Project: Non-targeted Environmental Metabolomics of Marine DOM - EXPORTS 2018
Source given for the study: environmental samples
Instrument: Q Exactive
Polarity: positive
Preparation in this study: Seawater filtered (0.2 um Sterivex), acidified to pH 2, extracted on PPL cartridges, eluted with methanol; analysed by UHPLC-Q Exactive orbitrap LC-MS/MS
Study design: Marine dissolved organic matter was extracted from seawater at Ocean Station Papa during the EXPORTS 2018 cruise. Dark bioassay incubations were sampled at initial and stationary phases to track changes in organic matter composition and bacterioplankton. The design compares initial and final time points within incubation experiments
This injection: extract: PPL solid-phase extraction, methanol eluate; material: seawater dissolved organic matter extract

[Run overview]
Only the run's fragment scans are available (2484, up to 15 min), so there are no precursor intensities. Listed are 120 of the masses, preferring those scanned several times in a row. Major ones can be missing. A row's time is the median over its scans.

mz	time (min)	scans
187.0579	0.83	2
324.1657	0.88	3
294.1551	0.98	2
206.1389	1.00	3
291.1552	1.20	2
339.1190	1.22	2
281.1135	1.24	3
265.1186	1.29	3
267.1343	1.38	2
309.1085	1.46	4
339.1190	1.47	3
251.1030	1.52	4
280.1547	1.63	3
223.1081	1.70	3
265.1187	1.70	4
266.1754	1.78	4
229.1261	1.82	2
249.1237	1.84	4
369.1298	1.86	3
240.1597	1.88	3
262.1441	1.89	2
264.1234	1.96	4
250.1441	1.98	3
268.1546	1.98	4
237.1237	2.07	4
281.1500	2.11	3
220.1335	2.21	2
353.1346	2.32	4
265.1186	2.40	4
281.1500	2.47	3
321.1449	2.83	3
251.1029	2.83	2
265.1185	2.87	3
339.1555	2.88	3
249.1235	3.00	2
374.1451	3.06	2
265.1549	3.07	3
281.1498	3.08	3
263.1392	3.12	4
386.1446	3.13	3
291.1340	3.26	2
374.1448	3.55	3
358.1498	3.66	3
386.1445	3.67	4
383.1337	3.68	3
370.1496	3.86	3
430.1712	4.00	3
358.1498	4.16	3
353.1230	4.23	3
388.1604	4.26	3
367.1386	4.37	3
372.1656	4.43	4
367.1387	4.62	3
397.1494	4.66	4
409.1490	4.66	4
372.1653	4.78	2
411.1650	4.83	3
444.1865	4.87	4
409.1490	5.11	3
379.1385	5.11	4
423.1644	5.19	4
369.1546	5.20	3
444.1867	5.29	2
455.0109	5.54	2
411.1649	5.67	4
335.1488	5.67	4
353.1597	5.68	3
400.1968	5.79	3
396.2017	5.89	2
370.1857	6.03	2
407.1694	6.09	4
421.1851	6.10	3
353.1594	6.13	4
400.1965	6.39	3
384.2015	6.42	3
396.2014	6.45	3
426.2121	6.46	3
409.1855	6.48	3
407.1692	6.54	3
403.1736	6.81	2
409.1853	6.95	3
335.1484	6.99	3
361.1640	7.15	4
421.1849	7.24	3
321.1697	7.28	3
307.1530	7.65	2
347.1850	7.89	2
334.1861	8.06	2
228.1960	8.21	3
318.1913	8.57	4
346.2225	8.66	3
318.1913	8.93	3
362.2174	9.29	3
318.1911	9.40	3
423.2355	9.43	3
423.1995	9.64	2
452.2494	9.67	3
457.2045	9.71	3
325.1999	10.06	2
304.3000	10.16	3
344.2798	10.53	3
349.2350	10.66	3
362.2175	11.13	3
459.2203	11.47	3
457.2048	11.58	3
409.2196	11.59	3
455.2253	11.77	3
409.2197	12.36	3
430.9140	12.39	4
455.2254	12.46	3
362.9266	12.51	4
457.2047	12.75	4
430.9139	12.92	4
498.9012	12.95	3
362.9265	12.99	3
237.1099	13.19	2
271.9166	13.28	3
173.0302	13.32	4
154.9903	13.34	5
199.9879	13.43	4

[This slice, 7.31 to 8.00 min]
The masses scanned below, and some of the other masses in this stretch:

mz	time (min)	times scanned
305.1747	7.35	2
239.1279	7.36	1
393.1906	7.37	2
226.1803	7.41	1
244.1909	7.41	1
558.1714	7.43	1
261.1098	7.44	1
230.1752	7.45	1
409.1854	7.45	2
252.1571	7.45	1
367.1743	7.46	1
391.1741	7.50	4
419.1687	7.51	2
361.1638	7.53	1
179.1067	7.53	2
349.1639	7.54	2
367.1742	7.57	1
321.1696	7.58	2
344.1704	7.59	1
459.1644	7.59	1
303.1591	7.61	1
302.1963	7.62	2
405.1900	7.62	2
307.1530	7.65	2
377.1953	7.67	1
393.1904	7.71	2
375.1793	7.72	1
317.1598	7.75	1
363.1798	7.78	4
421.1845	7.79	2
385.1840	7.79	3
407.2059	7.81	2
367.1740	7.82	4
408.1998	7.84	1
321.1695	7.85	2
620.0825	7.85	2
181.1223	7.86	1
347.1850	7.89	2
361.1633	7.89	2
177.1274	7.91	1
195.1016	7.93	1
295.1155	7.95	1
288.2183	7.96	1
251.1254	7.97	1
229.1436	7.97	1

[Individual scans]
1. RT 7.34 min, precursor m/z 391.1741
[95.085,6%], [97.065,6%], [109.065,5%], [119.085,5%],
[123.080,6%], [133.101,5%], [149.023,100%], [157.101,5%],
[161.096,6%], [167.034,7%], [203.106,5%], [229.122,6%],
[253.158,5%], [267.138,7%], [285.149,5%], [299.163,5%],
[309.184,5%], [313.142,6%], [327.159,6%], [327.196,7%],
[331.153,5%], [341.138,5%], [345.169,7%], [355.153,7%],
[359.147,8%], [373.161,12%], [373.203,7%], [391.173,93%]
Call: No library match. Ranked ion formulas (unconfirmed): C21H27O7+ 0.60. If right, neutral C21H26O7, [M+H]+. Small ions: 157.101 C12H13+, 119.085 C9H11+, 109.065 C7H9O+, 97.065 C6H9O+, 95.085 C7H11+.

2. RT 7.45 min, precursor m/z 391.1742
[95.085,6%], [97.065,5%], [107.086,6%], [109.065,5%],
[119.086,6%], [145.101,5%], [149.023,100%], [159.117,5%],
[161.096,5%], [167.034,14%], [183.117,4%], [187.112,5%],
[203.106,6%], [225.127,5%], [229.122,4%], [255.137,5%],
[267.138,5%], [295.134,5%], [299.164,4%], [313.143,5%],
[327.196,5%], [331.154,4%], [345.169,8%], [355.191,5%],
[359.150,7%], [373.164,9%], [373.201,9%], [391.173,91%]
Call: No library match. Ranked ion formulas (unconfirmed): C21H27O7+ 0.66. If right, neutral C21H26O7, [M+H]+. Small ions: 119.086 C9H11+, 107.086 C8H11+, 95.085 C7H11+.

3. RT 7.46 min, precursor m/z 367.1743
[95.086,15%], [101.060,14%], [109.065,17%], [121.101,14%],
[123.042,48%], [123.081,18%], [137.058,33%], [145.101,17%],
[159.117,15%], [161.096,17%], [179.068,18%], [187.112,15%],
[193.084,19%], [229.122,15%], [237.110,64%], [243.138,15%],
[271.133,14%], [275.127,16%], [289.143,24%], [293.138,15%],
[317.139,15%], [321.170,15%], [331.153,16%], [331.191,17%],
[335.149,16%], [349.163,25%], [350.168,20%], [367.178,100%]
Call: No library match. No confident formula. Mass differences fit H2O to 349.163, CH4O to 335.149, 2 H2O to 331.153, C6H12O6 to 187.112. Small ions: 159.117 C12H15+, 145.101 C11H13+, 109.065 C7H9O+, 101.060 C5H9O2+, 95.086 C7H11+.

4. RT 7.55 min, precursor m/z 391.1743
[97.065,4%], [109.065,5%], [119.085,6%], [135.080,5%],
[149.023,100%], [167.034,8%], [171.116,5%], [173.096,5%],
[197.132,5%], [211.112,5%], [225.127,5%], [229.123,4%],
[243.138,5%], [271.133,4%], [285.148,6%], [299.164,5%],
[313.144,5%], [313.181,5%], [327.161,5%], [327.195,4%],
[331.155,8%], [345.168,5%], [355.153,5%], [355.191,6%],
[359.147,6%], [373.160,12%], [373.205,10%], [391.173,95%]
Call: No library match. Ranked ion formulas (unconfirmed): C21H27O7+ 0.58. If right, neutral C21H26O7, [M+H]+. Small ions: 171.116 C13H15+, 119.085 C9H11+, 109.065 C7H9O+.

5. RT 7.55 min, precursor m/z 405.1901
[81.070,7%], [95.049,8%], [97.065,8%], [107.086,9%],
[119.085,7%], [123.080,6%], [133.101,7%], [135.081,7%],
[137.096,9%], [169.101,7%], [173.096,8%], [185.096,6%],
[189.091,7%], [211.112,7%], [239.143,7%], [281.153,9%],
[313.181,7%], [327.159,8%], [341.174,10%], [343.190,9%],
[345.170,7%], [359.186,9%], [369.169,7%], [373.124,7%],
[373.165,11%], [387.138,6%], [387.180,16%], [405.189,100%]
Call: Best ion formula, uncertain: C22H29O7+. Estimated probability 0.59.

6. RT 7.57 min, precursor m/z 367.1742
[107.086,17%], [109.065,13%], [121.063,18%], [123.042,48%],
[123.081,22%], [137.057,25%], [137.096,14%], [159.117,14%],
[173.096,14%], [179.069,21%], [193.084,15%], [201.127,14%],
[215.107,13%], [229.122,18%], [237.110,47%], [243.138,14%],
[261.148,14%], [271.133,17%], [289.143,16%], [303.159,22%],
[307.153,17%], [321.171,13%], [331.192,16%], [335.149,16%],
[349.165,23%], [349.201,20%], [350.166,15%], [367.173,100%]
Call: Best ion formula, uncertain: C19H27O7+. A better scan would help confirm this. Estimated probability 0.84.
Candidates for C19H26O7 [M+H]+, with the chance of each: COC(=O)C1(O)C(=O)C2(CC=C(C)C)CC(O)C(C)(C)OC2=C1C(C)=O (8%); COC(=O)C12OC3CC14CC(O)C(C)(C)OC4=C(C(C)=O)C2(O)C3(C)C (4%); something else (88%)

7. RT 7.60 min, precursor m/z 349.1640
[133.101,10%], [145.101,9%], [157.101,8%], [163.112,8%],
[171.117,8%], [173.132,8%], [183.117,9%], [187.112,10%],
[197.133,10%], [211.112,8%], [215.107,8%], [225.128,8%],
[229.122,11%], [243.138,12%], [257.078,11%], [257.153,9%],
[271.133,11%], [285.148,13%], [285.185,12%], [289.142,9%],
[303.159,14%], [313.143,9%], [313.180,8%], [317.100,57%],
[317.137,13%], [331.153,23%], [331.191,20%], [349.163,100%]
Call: Likely formula C19H24O6 ([M+H]+, ion C19H25O6+). Estimated probability 0.81.

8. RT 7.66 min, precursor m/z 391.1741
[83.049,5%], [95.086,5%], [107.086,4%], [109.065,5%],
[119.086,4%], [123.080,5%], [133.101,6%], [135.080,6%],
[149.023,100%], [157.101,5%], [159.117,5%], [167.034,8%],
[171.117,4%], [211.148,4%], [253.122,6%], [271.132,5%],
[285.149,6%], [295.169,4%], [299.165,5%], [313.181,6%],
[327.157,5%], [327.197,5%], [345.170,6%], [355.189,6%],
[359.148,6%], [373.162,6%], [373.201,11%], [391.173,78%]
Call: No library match. Ranked ion formulas (unconfirmed): C20H24N4NaO3+ 0.10. Small ions: 159.117 C12H15+, 157.101 C12H13+, 135.080 C9H11O+, 133.101 C10H13+.

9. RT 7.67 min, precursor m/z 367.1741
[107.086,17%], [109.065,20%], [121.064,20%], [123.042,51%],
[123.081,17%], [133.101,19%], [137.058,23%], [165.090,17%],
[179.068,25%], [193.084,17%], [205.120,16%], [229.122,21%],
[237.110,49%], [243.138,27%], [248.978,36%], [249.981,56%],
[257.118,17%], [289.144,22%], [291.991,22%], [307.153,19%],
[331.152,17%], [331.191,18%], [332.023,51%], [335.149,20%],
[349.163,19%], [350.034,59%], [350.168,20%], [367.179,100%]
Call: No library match. No confident formula. Mass differences fit H2O to 349.163, 2 H2O to 331.152, C2H4O2 to 307.153. Small ions: 133.101 C10H13+, 109.065 C7H9O+, 107.086 C8H11+.

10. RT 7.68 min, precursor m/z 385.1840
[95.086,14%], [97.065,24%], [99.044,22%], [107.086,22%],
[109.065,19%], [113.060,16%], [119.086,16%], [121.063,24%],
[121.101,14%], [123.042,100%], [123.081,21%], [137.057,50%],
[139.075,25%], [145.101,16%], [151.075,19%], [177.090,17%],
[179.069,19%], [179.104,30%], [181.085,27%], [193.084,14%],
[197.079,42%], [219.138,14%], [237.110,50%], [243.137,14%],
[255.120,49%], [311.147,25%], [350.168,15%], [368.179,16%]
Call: Best ion formula, uncertain: C17H30NaO8+. Estimated probability 0.62.

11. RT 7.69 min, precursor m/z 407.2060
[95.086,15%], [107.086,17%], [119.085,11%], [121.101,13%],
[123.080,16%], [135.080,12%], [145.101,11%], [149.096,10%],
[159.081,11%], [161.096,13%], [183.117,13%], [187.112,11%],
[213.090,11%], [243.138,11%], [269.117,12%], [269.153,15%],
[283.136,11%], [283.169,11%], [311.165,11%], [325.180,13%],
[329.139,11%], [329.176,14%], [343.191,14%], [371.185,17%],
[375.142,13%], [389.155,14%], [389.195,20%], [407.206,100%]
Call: Best ion formula, uncertain: C22H31O7+. Estimated probability 0.57.

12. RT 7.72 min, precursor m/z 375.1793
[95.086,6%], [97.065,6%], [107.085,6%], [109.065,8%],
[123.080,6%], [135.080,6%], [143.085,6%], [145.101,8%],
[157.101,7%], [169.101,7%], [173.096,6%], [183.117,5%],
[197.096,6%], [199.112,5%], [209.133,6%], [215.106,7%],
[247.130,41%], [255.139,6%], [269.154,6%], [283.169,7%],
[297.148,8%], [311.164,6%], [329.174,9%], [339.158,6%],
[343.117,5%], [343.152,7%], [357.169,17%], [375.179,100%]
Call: Ion formula C21H27O6+; adduct and structure open. A better scan would help confirm this. Estimated probability 0.94.

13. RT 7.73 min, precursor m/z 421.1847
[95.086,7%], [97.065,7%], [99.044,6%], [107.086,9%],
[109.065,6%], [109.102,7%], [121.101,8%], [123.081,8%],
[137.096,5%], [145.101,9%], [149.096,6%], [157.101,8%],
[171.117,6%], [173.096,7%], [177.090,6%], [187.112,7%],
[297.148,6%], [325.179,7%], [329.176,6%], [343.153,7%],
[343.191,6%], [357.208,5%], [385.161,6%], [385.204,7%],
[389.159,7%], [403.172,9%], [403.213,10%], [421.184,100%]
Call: Likely formula C22H28O8 ([M+H]+, ion C22H29O8+). A better scan would help confirm this. Estimated probability 0.75.

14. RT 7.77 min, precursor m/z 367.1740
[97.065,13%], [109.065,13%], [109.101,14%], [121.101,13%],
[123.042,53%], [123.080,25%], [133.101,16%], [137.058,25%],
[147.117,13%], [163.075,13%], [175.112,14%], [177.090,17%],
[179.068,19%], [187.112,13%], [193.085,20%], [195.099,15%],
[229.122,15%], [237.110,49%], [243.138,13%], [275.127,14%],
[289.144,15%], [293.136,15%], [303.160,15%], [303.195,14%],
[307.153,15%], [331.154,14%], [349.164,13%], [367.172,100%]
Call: Likely formula C17H28O7 ([M+Na]+, ion C17H28NaO7+). A better scan would help confirm this. Estimated probability 0.76.

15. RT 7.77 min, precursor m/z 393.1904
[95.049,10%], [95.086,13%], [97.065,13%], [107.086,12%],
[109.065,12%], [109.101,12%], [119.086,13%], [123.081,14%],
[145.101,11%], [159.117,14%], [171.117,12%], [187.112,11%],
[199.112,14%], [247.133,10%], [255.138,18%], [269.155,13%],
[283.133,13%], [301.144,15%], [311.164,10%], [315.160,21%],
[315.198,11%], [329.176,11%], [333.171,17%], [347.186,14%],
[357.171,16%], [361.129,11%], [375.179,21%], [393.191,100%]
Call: Likely formula C21H28O7 ([M+H]+, ion C21H29O7+). Estimated probability 0.82.

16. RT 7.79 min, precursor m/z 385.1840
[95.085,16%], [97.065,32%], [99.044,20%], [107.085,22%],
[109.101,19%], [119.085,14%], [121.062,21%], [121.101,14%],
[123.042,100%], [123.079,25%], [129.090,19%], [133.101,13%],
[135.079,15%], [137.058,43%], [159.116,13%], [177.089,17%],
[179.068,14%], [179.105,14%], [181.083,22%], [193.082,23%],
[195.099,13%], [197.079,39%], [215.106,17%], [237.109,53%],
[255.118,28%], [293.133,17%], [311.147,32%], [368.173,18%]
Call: Fragment formulas: 237.109 C11H18NaO4+, 137.058 C6H10NaO2+, 123.042 C5H8NaO2+. Best ion formula, uncertain: C17H30NaO8+. Estimated probability 0.62.

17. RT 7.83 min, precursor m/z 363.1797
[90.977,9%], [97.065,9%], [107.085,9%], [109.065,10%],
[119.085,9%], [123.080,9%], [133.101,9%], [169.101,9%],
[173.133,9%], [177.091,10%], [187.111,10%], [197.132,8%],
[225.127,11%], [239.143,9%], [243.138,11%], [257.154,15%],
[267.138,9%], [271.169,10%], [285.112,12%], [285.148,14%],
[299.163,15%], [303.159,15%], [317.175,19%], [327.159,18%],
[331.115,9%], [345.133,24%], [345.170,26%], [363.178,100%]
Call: Likely formula C20H26O6 ([M+H]+, ion C20H27O6+). Estimated probability 0.83.

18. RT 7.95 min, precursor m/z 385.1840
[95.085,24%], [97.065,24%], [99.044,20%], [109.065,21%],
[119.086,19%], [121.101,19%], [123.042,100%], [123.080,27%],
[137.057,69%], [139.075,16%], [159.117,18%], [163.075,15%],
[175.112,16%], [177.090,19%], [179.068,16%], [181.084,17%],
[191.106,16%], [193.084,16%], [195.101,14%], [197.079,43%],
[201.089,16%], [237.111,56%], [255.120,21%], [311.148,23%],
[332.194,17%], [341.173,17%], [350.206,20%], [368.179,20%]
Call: Best ion formula, uncertain: C17H30NaO8+. Estimated probability 0.65.

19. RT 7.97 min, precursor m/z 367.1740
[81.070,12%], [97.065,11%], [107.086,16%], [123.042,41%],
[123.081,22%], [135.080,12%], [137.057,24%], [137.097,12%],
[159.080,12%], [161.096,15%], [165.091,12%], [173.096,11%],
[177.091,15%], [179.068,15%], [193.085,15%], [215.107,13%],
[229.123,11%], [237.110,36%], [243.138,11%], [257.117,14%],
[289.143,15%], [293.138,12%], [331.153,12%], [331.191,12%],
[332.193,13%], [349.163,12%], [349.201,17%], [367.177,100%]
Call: Ion formula C19H27O7+; adduct and structure open. A better scan would help confirm this. Estimated probability 0.91.

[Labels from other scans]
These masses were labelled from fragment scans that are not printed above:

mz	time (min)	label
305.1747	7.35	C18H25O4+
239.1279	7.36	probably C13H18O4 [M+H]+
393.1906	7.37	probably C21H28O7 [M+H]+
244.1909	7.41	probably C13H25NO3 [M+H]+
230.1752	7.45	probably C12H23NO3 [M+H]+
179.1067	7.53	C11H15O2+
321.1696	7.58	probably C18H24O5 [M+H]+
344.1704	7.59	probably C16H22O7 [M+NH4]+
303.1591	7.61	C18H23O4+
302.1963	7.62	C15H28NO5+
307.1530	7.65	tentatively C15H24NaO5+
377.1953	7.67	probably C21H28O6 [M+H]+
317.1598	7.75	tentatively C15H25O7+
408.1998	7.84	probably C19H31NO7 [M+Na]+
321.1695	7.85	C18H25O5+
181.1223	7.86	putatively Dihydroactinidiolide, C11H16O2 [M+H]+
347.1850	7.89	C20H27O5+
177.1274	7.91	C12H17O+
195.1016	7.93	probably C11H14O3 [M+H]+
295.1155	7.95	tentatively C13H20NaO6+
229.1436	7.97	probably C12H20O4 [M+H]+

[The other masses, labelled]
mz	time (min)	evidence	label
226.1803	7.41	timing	probably [M+H-H2O]+ of the molecule that gives 244.1909 (C13H25NO3)
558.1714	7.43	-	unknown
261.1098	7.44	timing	probably [M+Na]+ of the molecule that gives 239.1279 (C13H18O4)
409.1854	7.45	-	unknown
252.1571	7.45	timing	probably [M+Na]+ of the molecule that gives 230.1752 (C12H23NO3)
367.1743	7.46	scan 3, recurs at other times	unknown (perhaps background, or a peak's tail)
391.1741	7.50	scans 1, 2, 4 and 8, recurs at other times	unknown (perhaps background, or a peak's tail)
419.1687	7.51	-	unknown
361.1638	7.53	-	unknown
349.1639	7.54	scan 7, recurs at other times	probably C19H24O6 [M+H]+ (perhaps background, or a peak's tail)
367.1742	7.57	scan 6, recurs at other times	tentatively C19H27O7+ (perhaps background, or a peak's tail)
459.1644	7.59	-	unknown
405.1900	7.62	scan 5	tentatively C22H29O7+
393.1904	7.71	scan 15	probably C21H28O7 [M+H]+
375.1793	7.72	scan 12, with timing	probably [M+H-H2O]+ of the molecule that gives 393.1904 (C21H28O7)
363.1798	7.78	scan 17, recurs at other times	probably C20H26O6 [M+H]+ (perhaps background, or a peak's tail)
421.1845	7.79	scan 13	probably C22H28O8 [M+H]+
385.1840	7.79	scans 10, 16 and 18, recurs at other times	tentatively C17H30NaO8+ (perhaps background, or a peak's tail)
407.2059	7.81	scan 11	tentatively C22H31O7+
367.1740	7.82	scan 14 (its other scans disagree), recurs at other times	probably C17H28O7 [M+Na]+ (perhaps background, or a peak's tail)
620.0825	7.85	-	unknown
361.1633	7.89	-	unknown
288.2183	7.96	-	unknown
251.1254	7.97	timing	probably [M+Na]+ of the molecule that gives 229.1436 (C12H20O4)

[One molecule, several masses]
- At 7.36 min, 2 masses probably come from one molecule, C13H18O4: 239.1279 [M+H]+ and 261.1098 [M+Na]+.
- At 7.41 min, 2 masses probably come from one molecule, C13H25NO3: 244.1909 [M+H]+ and 226.1803 [M+H-H2O]+.
- At 7.45 min, 2 masses probably come from one molecule, C12H23NO3: 230.1752 [M+H]+ and 252.1571 [M+Na]+.
- At 7.71 min, 2 masses probably come from one molecule, C21H28O7: 393.1904 [M+H]+ and 375.1793 [M+H-H2O]+.
- At 7.97 min, 2 masses probably come from one molecule, C12H20O4: 229.1436 [M+H]+ and 251.1254 [M+Na]+.